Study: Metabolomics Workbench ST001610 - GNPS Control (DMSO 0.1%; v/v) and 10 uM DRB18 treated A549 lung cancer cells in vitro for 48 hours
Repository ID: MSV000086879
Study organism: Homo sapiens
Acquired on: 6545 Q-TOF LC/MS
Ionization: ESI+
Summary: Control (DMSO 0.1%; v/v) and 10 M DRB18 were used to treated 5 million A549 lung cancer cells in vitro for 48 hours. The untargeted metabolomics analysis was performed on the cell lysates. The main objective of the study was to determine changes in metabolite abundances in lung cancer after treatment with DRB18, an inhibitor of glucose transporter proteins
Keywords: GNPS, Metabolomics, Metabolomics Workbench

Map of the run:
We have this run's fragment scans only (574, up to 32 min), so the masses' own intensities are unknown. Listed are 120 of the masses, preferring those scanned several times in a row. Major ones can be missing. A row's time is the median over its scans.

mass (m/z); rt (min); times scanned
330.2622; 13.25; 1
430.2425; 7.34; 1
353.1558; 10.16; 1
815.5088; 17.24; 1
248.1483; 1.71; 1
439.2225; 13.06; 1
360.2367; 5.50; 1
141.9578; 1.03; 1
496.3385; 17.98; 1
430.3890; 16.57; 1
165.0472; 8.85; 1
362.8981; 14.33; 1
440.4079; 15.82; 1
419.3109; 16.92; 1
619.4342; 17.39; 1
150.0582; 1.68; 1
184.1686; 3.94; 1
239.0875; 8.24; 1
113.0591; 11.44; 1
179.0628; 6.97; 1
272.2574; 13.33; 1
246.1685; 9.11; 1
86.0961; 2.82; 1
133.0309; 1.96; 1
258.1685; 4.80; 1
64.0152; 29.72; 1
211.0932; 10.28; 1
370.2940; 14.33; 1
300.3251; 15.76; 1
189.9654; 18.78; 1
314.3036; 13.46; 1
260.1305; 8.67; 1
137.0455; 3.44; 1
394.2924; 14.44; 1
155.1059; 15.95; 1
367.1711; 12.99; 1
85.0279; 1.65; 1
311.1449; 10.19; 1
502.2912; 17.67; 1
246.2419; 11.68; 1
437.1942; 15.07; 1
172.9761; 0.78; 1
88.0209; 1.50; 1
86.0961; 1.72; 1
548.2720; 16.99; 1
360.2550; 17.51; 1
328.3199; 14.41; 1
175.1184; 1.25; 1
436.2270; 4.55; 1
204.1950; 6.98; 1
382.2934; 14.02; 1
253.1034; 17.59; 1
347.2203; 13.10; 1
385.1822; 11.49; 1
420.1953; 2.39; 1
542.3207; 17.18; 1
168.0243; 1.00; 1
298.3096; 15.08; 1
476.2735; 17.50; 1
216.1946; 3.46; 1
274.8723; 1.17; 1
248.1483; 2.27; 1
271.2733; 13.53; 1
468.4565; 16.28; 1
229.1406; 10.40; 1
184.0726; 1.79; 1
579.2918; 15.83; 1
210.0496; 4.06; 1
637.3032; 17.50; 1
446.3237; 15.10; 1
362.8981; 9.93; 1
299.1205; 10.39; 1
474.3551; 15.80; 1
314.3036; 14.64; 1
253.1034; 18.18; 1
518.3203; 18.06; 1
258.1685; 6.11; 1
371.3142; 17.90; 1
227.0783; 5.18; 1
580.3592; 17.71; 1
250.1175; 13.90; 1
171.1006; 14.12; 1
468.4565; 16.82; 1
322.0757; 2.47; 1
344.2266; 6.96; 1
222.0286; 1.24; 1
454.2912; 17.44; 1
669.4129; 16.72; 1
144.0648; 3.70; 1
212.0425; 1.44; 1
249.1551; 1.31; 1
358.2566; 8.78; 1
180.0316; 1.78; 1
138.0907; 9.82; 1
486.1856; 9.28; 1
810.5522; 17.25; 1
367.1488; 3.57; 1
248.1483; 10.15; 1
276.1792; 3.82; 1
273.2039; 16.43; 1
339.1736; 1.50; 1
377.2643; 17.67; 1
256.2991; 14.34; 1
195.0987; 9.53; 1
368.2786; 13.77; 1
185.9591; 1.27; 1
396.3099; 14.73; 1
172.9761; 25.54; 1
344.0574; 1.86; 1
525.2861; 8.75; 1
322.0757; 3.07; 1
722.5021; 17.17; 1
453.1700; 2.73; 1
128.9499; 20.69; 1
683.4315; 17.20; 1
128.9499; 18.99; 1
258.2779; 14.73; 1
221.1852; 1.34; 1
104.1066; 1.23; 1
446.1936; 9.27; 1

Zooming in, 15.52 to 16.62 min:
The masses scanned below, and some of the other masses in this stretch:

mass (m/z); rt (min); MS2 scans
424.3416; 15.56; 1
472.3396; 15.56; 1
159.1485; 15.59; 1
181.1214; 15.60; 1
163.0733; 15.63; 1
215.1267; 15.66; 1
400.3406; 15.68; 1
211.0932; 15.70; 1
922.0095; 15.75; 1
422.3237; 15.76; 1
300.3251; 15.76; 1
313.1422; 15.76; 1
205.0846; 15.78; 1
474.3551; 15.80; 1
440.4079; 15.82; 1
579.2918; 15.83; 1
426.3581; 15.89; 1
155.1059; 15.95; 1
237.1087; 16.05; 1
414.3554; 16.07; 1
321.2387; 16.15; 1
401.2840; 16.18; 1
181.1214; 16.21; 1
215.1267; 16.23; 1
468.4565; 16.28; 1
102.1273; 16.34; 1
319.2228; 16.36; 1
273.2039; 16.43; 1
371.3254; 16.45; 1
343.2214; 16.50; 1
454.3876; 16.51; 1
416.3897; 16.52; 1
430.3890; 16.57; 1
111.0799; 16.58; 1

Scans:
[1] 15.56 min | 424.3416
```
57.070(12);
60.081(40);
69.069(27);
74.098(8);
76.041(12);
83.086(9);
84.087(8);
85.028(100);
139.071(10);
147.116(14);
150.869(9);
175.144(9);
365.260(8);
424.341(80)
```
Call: Ion formula C25H46NO4+; adduct and structure open. Estimated probability 0.96. Class: Fatty Acyls.
Peak formulas, by exact mass:
424.341: C25H46NO4+ precursor
147.116: C11H15+
85.028: C4H5O2+
83.086: C6H11+
74.098: C4H12N+
69.069: C5H9+
60.081: C3H10N+
57.070: C4H9+

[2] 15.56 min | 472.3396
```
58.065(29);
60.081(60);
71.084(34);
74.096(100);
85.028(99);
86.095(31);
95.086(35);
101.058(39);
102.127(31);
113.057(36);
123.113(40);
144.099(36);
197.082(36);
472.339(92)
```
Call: By mass alone: 102.127 C6H16N+, 95.086 C7H11+, 85.028 C4H5O2+, 74.096 C4H12N+, 60.081 C3H10N+, 58.065 C3H8N+. No formula scored well. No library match.

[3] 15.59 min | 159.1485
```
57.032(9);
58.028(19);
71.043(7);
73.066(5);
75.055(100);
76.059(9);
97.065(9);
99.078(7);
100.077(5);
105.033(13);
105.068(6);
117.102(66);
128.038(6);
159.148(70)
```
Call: Losses from the precursor: C3H6 to 117.102. By mass alone: 117.102 C5H13N2O+, 75.055 C2H7N2O+, 58.028 C2H4NO+, 57.032 C3H5O+. Tentative formulas, best first: C8H19N2O+, score 0.17. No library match.

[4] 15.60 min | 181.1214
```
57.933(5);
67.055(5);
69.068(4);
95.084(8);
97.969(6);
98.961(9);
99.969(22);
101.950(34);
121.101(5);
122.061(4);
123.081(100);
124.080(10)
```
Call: Tentative composition C11H17O2+. Estimated probability 0.87.
Peak formulas, by exact mass:
123.081: C8H11O+
121.101: C9H13+
67.055: C5H7+

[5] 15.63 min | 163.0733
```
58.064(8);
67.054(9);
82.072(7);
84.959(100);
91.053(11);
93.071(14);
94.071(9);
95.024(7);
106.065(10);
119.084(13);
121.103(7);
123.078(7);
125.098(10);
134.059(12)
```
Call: Losses from the precursor: CO2 to 119.084. By mass alone: 106.065 C7H8N+, 93.071 C7H9+, 67.054 C5H7+, 58.064 C3H8N+. No formula scored well. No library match.

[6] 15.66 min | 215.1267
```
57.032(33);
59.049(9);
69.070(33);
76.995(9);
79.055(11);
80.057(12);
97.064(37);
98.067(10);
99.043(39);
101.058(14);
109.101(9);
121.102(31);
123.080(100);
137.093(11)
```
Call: Tentative composition C11H19O4+. This spectrum alone may not be enough to confirm it. Estimated probability 0.84.
Peak formulas, by exact mass:
123.080: C8H11O+
121.102: C9H13+
109.101: C8H13+
99.043: C5H7O2+
97.064: C6H9O+
79.055: C6H7+
69.070: C5H9+
59.049: C3H7O+
57.032: C3H5O+

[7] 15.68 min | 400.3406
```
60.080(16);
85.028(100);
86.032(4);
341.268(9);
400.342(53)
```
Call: Ion formula C23H46NO4+; adduct and structure open. Estimated probability 1.00. Class: Fatty Acyls.
Peak formulas, by exact mass:
400.342: C23H46NO4+ precursor
341.268: C20H37O4+
85.028: C4H5O2+
60.080: C3H10N+

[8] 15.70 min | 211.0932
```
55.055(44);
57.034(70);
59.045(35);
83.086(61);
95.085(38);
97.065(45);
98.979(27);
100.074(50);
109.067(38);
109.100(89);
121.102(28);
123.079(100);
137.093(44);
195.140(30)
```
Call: Losses from the precursor: C2H2O3 to 137.093. By mass alone: 97.065 C6H9O+, 83.086 C6H11+, 57.034 C3H5O+, 55.055 C4H7+. No formula scored well. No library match.

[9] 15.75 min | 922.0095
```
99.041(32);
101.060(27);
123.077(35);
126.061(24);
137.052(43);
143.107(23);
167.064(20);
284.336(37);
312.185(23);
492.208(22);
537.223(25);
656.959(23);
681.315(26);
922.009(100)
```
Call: By mass alone: 143.107 C8H15O2+, 101.060 C5H9O2+. No formula scored well. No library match.

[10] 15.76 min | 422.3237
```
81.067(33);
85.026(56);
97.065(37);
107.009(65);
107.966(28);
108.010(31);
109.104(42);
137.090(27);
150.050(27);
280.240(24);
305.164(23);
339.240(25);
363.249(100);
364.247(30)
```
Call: Ion formula C23H45NNaO4+; adduct and structure open. This ion alone may not settle the call.

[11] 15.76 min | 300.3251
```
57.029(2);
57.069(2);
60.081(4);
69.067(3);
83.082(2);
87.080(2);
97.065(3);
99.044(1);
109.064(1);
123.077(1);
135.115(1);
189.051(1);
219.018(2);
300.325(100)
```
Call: By mass alone: 60.081 C3H10N+, 57.069 C4H9+. No formula scored well. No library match.

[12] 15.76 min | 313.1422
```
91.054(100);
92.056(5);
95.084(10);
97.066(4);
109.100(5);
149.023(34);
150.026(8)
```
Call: Likely Benzyl butyl phthalate, CCCCOC(=O)c1ccccc1C(=O)OCc1ccccc1 or a close isomer (C19H20O4, [M+H]+). Estimated probability 0.88. Class: Benzene and substituted derivatives.
Peak formulas, by exact mass:
149.023: C8H5O3+
109.100: C8H13+
97.066: C6H9O+
95.084: C7H11+
91.054: C7H7+

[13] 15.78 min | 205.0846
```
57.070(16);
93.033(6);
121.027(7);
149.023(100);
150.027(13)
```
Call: Tentative composition C12H13O3+. This spectrum alone may not be enough to confirm it. Estimated probability 0.65.
Peak formulas, by exact mass:
149.023: C8H5O3+
93.033: C6H5O+
57.070: C4H9+
Structure candidates for C12H14O4 [M+H-H2O]+, most likely first:
Monobutyl phthalate, CCCCOC(=O)c1ccccc1C(=O)O (0.23)
not listed (0.77)

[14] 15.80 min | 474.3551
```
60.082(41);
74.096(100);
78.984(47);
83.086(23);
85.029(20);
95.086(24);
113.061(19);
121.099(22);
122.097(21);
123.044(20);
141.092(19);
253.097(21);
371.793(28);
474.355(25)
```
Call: By mass alone: 122.097 C8H12N+, 95.086 C7H11+, 85.029 C4H5O2+, 83.086 C6H11+, 74.096 C4H12N+, 60.082 C3H10N+. No formula scored well. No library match.

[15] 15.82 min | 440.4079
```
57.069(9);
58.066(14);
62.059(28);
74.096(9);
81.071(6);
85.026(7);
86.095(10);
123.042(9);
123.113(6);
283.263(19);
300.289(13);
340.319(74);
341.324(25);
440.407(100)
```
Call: By mass alone: 74.096 C4H12N+, 62.059 C2H8NO+, 58.066 C3H8N+, 57.069 C4H9+. No formula scored well. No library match.

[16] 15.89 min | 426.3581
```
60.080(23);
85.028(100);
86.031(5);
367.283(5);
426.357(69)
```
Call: Ion formula C25H48NO4+; adduct and structure open. Estimated probability 1.00. Class: Fatty Acyls.
Peak formulas, by exact mass:
426.357: C25H48NO4+ precursor
367.283: C22H39O4+
85.028: C4H5O2+
60.080: C3H10N+

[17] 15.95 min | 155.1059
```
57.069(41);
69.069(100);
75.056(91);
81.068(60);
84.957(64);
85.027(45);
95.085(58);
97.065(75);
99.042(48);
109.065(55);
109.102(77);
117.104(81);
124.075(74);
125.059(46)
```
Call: Losses from the precursor: C2H6O to 109.065, C4H8 to 99.042, C2H4O2 to 95.085. By mass alone: 95.085 C7H11+, 57.069 C4H9+. No formula scored well. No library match.

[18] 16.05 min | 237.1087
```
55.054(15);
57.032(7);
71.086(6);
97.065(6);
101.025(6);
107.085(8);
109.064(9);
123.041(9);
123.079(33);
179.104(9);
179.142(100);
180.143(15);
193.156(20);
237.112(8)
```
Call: Tentative composition C11H18NaO4+. This spectrum alone may not be enough to confirm it. Some main peaks are unassigned, so the spectrum may be mixed.

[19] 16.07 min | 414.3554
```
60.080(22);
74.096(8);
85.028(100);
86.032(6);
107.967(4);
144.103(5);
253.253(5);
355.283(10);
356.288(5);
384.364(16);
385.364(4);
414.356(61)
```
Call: Lipid: CAR 17:0 (C24H47NO4, [M+H]+).
Peak formulas, by exact mass:
414.356: C24H48NO4+ precursor
355.283: C21H39O4+
253.253: C17H33O+
144.103: C7H14NO2+
85.028: C4H5O2+
74.096: C4H12N+
60.080: C3H10N+

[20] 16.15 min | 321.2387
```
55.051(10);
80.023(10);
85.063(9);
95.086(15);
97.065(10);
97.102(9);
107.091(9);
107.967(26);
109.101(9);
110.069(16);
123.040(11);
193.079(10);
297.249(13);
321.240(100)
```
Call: By mass alone: 109.101 C8H13+, 97.102 C7H13+, 95.086 C7H11+. No formula scored well. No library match.

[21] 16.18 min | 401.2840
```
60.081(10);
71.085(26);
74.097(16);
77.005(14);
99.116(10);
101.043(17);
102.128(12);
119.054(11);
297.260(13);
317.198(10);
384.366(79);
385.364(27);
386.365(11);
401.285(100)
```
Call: By mass alone: 102.128 C6H16N+, 99.116 C7H15+, 74.097 C4H12N+, 71.085 C5H11+, 60.081 C3H10N+. No formula scored well. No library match.

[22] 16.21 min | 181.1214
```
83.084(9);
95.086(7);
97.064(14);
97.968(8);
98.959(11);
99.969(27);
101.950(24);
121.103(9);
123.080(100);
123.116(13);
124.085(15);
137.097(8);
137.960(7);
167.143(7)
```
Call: Ion C11H17O2+, likely [M+H]+ of C11H16O2; structure open. Estimated probability 0.79.
Peak formulas, by exact mass:
137.097: C9H13O+
123.116: C9H15+
123.080: C8H11O+
97.064: C6H9O+
95.086: C7H11+

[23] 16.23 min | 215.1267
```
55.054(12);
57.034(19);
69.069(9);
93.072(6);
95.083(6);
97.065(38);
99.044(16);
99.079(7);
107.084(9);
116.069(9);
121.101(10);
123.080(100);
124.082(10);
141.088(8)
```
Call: Ion C11H19O4+, likely [M+H]+ of C11H18O4; structure open. Estimated probability 0.87.
Peak formulas, by exact mass:
123.080: C8H11O+
121.101: C9H13+
99.044: C5H7O2+
97.065: C6H9O+
69.069: C5H9+
57.034: C3H5O+
55.054: C4H7+

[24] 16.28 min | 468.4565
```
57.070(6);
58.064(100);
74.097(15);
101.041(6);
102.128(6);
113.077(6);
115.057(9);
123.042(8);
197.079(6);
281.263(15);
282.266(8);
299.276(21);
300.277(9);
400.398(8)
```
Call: By mass alone: 102.128 C6H16N+, 74.097 C4H12N+, 58.064 C3H8N+, 57.070 C4H9+. Tentative formulas, best first: C33H58N+, score 0.36. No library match.

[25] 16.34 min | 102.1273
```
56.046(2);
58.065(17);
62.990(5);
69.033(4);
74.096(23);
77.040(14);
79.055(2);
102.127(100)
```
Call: Ion C6H16N+, likely [M+H]+ of C6H15N; structure open. Estimated probability 0.82. Class: Organonitrogen compounds.
Peak formulas, by exact mass:
102.127: C6H16N+ precursor
74.096: C4H12N+
58.065: C3H8N+
Structure candidates for C6H15N [M+H]+, most likely first:
Triethylamine, CCN(CC)CC (0.17)
hexylamine, CCCCCCN (0.11)
not listed (0.72)

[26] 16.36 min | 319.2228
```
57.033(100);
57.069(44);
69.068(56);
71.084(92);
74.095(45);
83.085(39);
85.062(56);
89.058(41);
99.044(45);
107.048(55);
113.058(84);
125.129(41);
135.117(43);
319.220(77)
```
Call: By mass alone: 135.117 C10H15+, 83.085 C6H11+, 74.095 C4H12N+, 57.069 C4H9+, 57.033 C3H5O+. No formula scored well. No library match.

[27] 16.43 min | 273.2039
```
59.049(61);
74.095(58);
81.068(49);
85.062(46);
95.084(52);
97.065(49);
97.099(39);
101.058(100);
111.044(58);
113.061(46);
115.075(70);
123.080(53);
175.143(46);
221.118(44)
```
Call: By mass alone: 74.095 C4H12N+, 59.049 C3H7O+. No formula scored well. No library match.

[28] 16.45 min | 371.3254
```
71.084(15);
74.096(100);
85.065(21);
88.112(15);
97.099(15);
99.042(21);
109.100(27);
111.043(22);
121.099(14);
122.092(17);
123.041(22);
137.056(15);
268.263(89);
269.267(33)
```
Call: By mass alone: 88.112 C5H14N+, 85.065 C5H9O+, 74.096 C4H12N+, 71.084 C5H11+. No formula scored well. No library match.

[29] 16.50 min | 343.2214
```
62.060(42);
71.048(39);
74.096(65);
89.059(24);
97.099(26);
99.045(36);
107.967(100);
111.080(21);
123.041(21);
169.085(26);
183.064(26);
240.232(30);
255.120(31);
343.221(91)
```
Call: By mass alone: 99.045 C5H7O2+, 89.059 C4H9O2+, 74.096 C4H12N+, 62.060 C2H8NO+. No formula scored well. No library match.

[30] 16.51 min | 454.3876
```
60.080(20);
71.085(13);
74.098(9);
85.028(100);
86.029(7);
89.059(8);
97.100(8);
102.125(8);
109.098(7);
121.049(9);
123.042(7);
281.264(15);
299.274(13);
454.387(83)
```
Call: Ion formula C27H52NO4+; adduct and structure open. Estimated probability 0.96. Class: Fatty Acyls.
Peak formulas, by exact mass:
454.387: C27H52NO4+ precursor
121.049: C4H9O4+
85.028: C4H5O2+
71.085: C5H11+
60.080: C3H10N+

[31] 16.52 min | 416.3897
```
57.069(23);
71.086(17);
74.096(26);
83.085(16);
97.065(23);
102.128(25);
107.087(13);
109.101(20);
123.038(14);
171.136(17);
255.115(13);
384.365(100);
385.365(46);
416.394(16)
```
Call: Losses from the precursor: CH4O to 384.365. By mass alone: 109.101 C8H13+, 102.128 C6H16N+, 83.085 C6H11+, 74.096 C4H12N+, 71.086 C5H11+, 57.069 C4H9+. No formula scored well. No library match.

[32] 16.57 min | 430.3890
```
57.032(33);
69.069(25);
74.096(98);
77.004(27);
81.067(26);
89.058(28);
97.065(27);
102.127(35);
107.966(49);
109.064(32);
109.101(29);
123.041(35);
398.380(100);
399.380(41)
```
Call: By mass alone: 109.101 C8H13+, 102.127 C6H16N+, 74.096 C4H12N+, 69.069 C5H9+, 57.032 C3H5O+. No formula scored well. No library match.

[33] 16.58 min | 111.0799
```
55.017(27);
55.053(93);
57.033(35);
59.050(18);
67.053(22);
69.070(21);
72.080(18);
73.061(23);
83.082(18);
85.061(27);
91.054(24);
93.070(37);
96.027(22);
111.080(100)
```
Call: Ion formula C7H11O+; adduct and structure open.

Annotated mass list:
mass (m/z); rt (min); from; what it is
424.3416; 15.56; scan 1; C25H46NO4+
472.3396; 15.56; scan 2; no label
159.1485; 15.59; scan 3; no label
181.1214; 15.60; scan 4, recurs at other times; tentatively C11H17O2+ (perhaps background, or a peak's tail)
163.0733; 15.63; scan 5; no label
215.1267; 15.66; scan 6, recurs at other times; tentatively C11H19O4+ (perhaps background, or a peak's tail)
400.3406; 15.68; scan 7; C23H46NO4+
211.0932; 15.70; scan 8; no label
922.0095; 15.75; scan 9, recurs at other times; no label (perhaps background, or a peak's tail)
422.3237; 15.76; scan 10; probably C23H45NNaO4+
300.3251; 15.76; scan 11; no label
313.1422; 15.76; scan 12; likely Benzyl butyl phthalate or an isomer, C19H20O4 [M+H]+, usually a lab contaminant
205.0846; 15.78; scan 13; tentatively C12H13O3+
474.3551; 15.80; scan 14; no label
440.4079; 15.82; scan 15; no label
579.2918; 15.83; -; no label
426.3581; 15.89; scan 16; C25H48NO4+
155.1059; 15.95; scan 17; no label
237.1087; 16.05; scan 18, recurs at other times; tentatively C11H18NaO4+ (the spectrum may be mixed) (perhaps background, or a peak's tail)
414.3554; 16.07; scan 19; CAR 17:0, C24H47NO4 [M+H]+
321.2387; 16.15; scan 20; no label
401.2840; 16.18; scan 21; no label
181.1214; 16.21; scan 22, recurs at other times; probably C11H16O2 [M+H]+ (perhaps background, or a peak's tail)
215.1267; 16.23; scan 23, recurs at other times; probably C11H18O4 [M+H]+ (perhaps background, or a peak's tail)
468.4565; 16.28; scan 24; no label
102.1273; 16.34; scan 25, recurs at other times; probably C6H15N [M+H]+ (perhaps background, or a peak's tail)
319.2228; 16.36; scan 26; no label
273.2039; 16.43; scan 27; no label
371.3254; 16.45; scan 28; no label
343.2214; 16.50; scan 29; no label
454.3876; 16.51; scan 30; C27H52NO4+
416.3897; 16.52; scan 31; no label
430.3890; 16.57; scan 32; no label
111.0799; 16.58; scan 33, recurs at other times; probably C7H11O+ (perhaps background, or a peak's tail)